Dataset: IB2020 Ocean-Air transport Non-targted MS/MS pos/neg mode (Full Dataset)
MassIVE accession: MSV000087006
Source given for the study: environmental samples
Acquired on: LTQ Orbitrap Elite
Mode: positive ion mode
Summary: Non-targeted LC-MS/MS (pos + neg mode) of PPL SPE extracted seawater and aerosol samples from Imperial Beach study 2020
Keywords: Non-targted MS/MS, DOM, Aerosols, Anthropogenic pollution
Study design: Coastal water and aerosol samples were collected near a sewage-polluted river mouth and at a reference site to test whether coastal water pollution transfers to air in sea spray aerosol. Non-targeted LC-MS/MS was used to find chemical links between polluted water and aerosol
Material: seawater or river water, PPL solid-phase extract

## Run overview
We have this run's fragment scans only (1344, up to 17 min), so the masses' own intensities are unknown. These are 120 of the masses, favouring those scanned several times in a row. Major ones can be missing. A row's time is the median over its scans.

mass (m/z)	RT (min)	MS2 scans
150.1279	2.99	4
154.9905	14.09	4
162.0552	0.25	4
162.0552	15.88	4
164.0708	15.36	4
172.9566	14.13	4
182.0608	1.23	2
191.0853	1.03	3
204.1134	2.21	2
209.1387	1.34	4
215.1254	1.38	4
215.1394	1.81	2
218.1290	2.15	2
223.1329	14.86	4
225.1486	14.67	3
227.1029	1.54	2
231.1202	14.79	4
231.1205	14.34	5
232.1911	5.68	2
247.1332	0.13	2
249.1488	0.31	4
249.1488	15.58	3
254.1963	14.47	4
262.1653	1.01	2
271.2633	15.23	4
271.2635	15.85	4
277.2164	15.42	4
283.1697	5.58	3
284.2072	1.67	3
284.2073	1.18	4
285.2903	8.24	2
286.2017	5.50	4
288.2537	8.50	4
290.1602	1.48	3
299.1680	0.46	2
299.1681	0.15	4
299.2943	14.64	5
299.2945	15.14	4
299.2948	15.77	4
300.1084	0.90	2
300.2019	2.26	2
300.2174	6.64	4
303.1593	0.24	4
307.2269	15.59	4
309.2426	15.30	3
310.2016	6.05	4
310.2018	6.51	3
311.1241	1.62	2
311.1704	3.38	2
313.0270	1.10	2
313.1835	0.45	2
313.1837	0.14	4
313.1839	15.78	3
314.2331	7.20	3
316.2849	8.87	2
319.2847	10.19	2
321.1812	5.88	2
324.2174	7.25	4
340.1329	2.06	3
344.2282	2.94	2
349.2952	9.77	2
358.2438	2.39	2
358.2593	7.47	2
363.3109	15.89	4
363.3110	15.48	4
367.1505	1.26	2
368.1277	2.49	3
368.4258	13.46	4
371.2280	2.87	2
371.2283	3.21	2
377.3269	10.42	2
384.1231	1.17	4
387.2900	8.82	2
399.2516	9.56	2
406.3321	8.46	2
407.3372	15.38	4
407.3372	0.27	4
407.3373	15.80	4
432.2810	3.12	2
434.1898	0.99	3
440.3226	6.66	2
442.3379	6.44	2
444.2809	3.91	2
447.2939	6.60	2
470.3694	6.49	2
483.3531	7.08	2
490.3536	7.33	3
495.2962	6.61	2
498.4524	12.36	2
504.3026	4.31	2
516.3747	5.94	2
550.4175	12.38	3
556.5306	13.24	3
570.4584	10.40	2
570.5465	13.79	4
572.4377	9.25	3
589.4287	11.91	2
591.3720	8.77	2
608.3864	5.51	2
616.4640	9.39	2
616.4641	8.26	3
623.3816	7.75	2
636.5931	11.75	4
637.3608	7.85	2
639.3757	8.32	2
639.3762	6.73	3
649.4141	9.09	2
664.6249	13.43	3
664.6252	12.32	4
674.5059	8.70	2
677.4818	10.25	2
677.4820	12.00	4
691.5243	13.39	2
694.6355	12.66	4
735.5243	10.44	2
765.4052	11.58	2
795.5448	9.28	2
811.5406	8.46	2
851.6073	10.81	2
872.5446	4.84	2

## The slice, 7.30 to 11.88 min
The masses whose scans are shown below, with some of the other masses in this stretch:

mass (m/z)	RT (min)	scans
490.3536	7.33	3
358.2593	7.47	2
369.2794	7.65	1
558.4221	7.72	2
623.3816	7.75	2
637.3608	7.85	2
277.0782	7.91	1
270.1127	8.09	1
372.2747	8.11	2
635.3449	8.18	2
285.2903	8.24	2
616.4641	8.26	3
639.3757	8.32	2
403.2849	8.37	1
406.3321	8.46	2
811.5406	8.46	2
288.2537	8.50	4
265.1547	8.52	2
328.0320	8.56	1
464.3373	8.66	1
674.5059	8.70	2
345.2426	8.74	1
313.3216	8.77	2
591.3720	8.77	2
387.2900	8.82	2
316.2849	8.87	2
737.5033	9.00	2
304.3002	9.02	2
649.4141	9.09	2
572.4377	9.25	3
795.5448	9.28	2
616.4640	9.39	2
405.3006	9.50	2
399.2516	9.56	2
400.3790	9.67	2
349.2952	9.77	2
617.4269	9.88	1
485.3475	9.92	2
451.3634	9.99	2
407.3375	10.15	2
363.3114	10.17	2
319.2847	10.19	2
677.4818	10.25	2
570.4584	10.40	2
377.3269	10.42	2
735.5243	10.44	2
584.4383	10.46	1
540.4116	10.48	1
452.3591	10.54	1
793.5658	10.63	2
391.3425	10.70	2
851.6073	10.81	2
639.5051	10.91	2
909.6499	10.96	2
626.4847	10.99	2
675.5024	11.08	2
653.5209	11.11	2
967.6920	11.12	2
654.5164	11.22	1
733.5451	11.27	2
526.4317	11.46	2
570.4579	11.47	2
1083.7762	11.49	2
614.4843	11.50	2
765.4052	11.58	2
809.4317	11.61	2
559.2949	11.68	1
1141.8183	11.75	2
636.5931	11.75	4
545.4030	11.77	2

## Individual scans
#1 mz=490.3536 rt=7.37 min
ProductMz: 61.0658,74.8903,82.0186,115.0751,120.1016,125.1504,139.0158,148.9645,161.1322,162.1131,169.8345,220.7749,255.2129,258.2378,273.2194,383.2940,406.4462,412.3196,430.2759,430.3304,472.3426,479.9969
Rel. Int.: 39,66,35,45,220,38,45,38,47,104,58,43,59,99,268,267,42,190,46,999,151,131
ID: Ion C29H48NO5+, likely [M+H]+ of C29H47NO5; structure open.
Possible structures for C29H47NO5 [M+H]+ (probability):
  CC(=O)OC1CC(CO)CNC12OC1CC3C4CCC5CC(O)CCC5(C)C4CCC3(C)C1C2C (in silico) (0.17)
  other (0.83)

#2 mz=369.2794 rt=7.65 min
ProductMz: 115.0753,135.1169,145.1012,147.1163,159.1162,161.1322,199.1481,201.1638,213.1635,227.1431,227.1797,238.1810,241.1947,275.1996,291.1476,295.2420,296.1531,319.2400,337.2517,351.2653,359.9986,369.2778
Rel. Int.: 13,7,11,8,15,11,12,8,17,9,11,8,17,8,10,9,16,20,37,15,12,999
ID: Ion C25H37O2+, likely [M+H-2H2O]+ of C25H40O4; structure open.

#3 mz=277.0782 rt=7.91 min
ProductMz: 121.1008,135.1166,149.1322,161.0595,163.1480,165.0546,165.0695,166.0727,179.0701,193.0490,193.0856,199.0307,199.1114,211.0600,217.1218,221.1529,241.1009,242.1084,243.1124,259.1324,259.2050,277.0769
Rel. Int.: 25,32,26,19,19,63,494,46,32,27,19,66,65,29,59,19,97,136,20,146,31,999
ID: Tentatively (2-Chlorophenyl)diphenylmethanol, OC(c1ccccc1)(c1ccccc1)c1ccccc1Cl (C19H15ClO, [M+H-H2O]+).
Possible structures (probability):
  (2-Chlorophenyl)diphenylmethanol, OC(c1ccccc1)(c1ccccc1)c1ccccc1Cl as [M+H-H2O]+ (0.64)
  (4-chlorophenyl)-diphenylmethanol, OC(c1ccccc1)(c1ccccc1)c1ccc(Cl)cc1 as [M+H-H2O]+ (0.07)
  9-(2-chlorophenyl)-9H-fluorene, Clc1ccccc1C1c2ccccc2-c2ccccc21 as [M+H]+ (0.07)
  other (0.22)

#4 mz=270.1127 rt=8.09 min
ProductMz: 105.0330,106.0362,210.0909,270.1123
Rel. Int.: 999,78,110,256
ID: Ion C16H16NO3+, likely [M+H]+ of C16H15NO3; structure open.
Possible structures for C16H15NO3 [M+H]+ (probability):
  methyl 5-benzoyl-2,3-dihydro-1H-pyrrolizine-1-carboxylate, COC(=O)C1CCn2c(C(=O)c3ccccc3)ccc21 (0.18)
  methyl 1-benzoyl-2,3-dihydropyrrolizine-1-carboxylate, COC(=O)C1(C(=O)c2ccccc2)CCn2cccc21 (0.03)
  other (0.79)

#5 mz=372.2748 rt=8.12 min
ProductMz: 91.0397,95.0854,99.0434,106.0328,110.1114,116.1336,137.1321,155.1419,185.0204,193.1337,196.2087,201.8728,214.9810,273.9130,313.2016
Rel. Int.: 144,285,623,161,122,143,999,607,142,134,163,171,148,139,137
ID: Best ion formula, uncertain: C20H38NO5+.

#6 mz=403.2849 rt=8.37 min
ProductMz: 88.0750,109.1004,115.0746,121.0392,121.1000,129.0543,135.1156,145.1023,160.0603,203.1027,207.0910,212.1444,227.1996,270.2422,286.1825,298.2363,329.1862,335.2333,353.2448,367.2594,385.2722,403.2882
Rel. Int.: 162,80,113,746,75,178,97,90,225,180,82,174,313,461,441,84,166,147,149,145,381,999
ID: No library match. No formula scored well. Losses from the precursor: H2O to 385.2722. Small ions: 160.0603 C6H10NO4+, 129.0543 C6H9O3+, 115.0746 C6H11O2+, 109.1004 C8H13+, 88.0750 C4H10NO+.

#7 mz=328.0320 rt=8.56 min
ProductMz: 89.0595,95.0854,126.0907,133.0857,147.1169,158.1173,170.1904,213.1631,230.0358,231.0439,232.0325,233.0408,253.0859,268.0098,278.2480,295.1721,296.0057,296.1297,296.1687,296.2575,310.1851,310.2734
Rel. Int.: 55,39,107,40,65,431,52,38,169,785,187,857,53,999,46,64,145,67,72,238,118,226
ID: Best ion formula, uncertain: C15H14Cl2NO3+. What was isolated is the M+2 isotope of that ion.

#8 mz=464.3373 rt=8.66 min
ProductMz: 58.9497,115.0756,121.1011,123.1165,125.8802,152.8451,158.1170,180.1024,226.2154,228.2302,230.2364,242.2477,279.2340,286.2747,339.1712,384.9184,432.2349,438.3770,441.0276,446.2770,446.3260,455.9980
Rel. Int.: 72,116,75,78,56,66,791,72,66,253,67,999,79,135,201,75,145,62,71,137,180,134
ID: Best ion formula, uncertain: C27H46NO5+. This scan alone may not settle the call.

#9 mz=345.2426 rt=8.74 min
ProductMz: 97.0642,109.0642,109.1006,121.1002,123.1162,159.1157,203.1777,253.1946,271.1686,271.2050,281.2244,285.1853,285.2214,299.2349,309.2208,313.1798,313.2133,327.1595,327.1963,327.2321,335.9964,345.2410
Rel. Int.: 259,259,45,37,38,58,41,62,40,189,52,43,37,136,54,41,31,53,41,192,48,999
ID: Ion C22H33O3+, likely [M+H]+ of C22H32O3; structure open.
Possible structures for C22H32O3 [M+H]+ (probability):
  3-oxo-23,24-bisnor-4-cholenoate, CC(C(=O)O)C1CCC2C3CCC4=CC(=O)CCC4(C)C3CCC12C (0.42)
  CCC1CC2C3CCC4=CC(=O)CCC4C3CCC2(C)C1C(=O)CO (0.14)
  CC(O)(C=O)C1CCC2C3CCC4=CC(=O)CCC4(C)C3CCC21C (0.06)
  Testosterone propionate, CCC(=O)OC1CCC2C3CCC4=CC(=O)CCC4(C)C3CCC12C (0.06)
  other (0.32)

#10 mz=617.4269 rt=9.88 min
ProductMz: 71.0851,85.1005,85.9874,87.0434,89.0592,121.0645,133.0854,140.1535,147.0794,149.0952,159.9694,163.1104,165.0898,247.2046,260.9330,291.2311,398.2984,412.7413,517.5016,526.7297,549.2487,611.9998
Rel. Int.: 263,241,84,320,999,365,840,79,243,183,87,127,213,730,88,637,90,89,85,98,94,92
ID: [M+H]+ of C33H60O10, probably Nonoxynol-9, CCCCCCCCCc1ccc(OCCOCCOCCOCCOCCOCCOCCOCCOCCO)cc1.
Possible structures for C33H60O10 [M+H]+ (probability):
  Nonoxynol-9, CCCCCCCCCc1ccc(OCCOCCOCCOCCOCCOCCOCCOCCOCCO)cc1 (0.72)
  CCC(C)CC(C)(CC)c1ccc(OCCOCCOCCOCCOCCOCCOCCOCCOCCO)cc1 (0.04)
  other (0.24)

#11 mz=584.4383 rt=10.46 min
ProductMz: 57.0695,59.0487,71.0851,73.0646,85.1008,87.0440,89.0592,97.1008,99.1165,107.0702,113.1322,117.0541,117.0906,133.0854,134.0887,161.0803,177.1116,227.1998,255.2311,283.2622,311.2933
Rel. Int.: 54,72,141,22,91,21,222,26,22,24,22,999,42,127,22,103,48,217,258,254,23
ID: Tentatively CCCCCCCCCCCCOCCOCCOCCOCCOCCOCCOCCOCC(=O)OC or a related isomer (C29H58O10, [M+NH4]+). Likely class: Carboxylic acids and derivatives.

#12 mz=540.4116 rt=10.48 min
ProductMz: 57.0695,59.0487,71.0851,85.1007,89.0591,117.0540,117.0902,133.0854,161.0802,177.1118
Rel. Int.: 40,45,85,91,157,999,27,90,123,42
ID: [M+NH4]+ of C27H54O9; probably CCCCCCCCCCCCOCCOCCOCCOCCOCCOCCOCC(=O)OC or a near isomer.

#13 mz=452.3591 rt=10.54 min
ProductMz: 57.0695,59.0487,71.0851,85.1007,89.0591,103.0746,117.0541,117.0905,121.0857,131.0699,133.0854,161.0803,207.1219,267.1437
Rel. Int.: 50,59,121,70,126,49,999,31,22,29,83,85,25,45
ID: Tentatively CCCCCCCCCCCCOCCOCCOCCOCCOCC(=O)OC or a related isomer (C23H46O7, [M+NH4]+).

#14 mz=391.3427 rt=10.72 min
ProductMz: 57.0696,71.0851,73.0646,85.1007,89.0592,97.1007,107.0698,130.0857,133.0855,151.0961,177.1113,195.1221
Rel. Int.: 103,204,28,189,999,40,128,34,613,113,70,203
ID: Tentatively 2-[2-[2-(2-tetradecoxyethoxy)ethoxy]ethoxy]ethanol, CCCCCCCCCCCCCCOCCOCCOCCOCCO or a related isomer (C22H46O5, [M+H]+). Likely class: Organooxygen compounds.

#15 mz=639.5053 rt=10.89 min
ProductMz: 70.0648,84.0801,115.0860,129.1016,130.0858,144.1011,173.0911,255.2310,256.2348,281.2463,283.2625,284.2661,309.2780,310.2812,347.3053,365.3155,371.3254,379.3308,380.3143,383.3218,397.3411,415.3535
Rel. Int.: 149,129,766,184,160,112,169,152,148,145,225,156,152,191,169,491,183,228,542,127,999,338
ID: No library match. No formula scored well. Small ions: 173.0911 C7H13N2O3+, 130.0858 C6H12NO2+, 129.1016 C6H13N2O+, 115.0860 C5H11N2O+, 70.0648 C4H8N+.

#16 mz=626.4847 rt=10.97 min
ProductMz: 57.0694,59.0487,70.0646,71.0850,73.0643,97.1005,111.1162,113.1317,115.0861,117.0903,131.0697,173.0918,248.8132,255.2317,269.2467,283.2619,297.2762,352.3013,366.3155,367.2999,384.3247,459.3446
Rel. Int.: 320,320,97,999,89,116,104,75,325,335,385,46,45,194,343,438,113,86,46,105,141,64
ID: Ion C32H68NO10+, likely [M+NH4]+ of C32H64O10; structure open.

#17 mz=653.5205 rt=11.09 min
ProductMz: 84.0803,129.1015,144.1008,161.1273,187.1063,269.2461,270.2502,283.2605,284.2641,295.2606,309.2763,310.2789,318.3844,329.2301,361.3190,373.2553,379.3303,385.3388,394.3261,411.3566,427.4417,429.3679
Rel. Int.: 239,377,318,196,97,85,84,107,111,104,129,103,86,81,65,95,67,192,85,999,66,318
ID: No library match. No formula scored well. Small ions: 129.1015 C6H13N2O+, 84.0803 C5H10N+.

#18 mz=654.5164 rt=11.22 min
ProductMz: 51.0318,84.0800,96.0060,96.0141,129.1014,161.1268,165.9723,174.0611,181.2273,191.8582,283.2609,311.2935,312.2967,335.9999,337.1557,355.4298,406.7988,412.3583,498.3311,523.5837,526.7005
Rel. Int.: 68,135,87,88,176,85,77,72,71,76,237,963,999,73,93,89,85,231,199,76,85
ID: Best ion formula, uncertain: C34H72NO10+.

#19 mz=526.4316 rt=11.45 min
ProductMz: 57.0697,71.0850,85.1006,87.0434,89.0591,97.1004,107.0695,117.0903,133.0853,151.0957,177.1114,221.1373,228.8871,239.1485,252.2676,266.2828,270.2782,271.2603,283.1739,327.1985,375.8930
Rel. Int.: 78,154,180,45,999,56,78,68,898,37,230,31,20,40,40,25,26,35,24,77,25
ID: Tentatively CCCCCCCCCCCCCOCCOCCOCCOCCOCCOCCOCCO or a related isomer (C27H56O8, [M+NH4]+).

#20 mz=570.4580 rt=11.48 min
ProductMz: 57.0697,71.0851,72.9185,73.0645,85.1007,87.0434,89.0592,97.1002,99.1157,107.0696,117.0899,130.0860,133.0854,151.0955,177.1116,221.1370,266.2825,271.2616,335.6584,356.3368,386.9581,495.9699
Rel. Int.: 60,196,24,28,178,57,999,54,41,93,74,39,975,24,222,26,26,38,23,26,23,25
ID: Tentatively CCCCCCCCCCCCCOCCOCCOCCOCCOCCOCCOCCOCCO or a related isomer (C29H60O9, [M+NH4]+).
Possible structures for C29H60O9 [M+NH4]+ (probability):
  CCCCCCCCCCCCCOCCOCCOCCOCCOCCOCCOCCOCCO (0.32)
  CC(C)CCCCCCCCCCOCCOCCOCCOCCOCCOCCOCCOCCO (0.10)
  other (0.58)

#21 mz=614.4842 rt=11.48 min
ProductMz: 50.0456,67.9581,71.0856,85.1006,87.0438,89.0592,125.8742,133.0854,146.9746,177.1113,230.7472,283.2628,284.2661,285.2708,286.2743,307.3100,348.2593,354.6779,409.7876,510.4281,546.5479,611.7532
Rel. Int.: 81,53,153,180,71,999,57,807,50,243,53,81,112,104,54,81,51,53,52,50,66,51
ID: Ion C31H68NO10+, likely [M+NH4]+ of C31H64O10; structure open.
Possible structures for C31H64O10 [M+NH4]+ (probability):
  CCCCCCCCCCCCCOCCOCCOCCOCCOCCOCCOCCOCCOCCO (0.21)
  other (0.79)

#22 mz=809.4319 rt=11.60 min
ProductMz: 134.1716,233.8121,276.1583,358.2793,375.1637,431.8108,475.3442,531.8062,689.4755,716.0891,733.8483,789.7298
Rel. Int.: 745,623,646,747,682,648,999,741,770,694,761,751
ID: Best ion formula, uncertain: C46H67O8P2+. Another ion of the same compound would help confirm this.

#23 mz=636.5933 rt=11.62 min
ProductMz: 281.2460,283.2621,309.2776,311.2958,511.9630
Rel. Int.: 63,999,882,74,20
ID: Ion C40H78NO4+, likely [M]+ of C40H78NO4; structure open.
Possible structures for C40H78NO4 [M]+ (probability):
  CCCCCCCCC=CCCCCCCCC(=O)OCC[N+](C)(C)CCOC(=O)CCCCCCCCCCCCCCC (in silico) (0.21)
  other (0.79)

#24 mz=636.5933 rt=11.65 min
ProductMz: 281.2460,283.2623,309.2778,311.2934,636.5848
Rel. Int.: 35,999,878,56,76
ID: Best ion formula, uncertain: C40H78NO4+. Likely class: Fatty Acyls.

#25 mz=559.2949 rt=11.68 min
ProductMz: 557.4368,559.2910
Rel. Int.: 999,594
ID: Best ion formula, uncertain: C33H45NaO4P+. Another ion of the same compound would help confirm this.

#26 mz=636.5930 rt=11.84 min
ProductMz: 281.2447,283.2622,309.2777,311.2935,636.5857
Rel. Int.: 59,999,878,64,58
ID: Ion C40H78NO4+, likely [M]+ of C40H78NO4; structure open.
Possible structures for C40H78NO4 [M]+ (probability):
  CCCCCCCCC=CCCCCCCCC(=O)OCC[N+](C)(C)CCOC(=O)CCCCCCCCCCCCCCC (in silico) (0.21)
  other (0.79)

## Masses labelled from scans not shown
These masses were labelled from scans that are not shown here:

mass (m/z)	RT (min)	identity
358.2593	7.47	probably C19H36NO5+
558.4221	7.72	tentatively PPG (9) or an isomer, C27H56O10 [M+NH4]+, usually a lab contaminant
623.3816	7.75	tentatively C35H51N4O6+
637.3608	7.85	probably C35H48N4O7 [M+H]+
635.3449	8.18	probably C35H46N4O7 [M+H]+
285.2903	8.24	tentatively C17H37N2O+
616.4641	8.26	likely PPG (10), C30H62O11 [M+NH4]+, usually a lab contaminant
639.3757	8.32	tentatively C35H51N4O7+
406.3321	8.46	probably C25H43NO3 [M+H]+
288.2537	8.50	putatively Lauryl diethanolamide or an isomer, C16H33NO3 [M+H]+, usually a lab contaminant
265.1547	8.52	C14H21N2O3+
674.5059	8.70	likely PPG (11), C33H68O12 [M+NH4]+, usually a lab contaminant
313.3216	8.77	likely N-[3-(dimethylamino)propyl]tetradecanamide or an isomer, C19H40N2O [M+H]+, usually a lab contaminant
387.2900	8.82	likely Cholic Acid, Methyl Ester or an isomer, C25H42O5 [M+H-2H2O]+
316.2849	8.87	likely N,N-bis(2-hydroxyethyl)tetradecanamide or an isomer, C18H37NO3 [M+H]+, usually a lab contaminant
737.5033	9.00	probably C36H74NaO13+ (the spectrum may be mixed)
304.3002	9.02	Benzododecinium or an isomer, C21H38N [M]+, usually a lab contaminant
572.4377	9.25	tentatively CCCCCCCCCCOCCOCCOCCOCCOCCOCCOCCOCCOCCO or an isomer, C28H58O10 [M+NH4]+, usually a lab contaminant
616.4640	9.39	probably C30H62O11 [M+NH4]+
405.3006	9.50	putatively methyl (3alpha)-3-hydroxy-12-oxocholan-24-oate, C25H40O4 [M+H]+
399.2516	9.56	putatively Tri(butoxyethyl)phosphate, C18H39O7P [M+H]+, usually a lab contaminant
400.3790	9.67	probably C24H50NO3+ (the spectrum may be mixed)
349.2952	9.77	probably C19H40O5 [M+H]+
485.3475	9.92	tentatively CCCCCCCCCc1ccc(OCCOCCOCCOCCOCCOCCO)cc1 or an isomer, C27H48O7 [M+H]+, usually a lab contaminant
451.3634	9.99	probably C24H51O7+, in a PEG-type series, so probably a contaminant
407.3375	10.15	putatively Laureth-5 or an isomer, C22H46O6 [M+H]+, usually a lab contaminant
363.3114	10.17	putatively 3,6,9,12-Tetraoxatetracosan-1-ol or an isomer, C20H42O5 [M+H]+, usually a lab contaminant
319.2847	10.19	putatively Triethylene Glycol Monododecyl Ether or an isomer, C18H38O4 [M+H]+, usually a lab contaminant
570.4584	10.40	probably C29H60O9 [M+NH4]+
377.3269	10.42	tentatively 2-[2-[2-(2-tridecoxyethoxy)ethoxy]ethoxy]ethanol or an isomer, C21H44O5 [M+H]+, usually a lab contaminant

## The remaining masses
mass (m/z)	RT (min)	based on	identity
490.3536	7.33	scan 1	probably C29H47NO5 [M+H]+
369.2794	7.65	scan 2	probably C25H40O4 [M+H-2H2O]+
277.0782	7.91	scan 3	tentatively (2-Chlorophenyl)diphenylmethanol, C19H15ClO [M+H-H2O]+
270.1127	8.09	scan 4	probably C16H15NO3 [M+H]+
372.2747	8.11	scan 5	tentatively C20H38NO5+
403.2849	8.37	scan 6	unassigned
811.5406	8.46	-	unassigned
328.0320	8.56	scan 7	perhaps an isotope peak of C15H14Cl2NO3+
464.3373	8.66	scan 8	tentatively C27H46NO5+
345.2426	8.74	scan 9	probably C22H32O3 [M+H]+
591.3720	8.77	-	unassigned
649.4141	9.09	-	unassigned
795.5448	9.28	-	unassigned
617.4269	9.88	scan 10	likely Nonoxynol-9, C33H60O10 [M+H]+, usually a lab contaminant
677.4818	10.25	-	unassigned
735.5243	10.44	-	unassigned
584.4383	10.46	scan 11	tentatively CCCCCCCCCCCCOCCOCCOCCOCCOCCOCCOCCOCC(=O)OC or an isomer, C29H58O10 [M+NH4]+, usually a lab contaminant
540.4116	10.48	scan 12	likely CCCCCCCCCCCCOCCOCCOCCOCCOCCOCCOCC(=O)OC or an isomer, C27H54O9 [M+NH4]+, usually a lab contaminant
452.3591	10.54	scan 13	tentatively CCCCCCCCCCCCOCCOCCOCCOCCOCC(=O)OC or an isomer, C23H46O7 [M+NH4]+, usually a lab contaminant
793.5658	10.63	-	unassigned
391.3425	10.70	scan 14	tentatively 2-[2-[2-(2-tetradecoxyethoxy)ethoxy]ethoxy]ethanol or an isomer, C22H46O5 [M+H]+, usually a lab contaminant
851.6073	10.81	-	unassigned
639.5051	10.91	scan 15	unassigned
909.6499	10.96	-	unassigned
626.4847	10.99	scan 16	probably C32H64O10 [M+NH4]+
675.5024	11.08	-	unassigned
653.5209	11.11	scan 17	unassigned
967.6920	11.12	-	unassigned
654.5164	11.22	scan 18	tentatively C34H72NO10+
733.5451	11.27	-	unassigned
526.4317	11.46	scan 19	tentatively CCCCCCCCCCCCCOCCOCCOCCOCCOCCOCCOCCO or an isomer, C27H56O8 [M+NH4]+, usually a lab contaminant
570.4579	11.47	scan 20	tentatively CCCCCCCCCCCCCOCCOCCOCCOCCOCCOCCOCCOCCO or an isomer, C29H60O9 [M+NH4]+, usually a lab contaminant
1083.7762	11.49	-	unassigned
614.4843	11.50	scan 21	probably C31H64O10 [M+NH4]+
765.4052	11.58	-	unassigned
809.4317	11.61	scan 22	tentatively C46H67O8P2+
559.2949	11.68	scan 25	tentatively C33H45NaO4P+
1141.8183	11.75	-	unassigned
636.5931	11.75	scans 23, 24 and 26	probably C40H78NO4 [M]+
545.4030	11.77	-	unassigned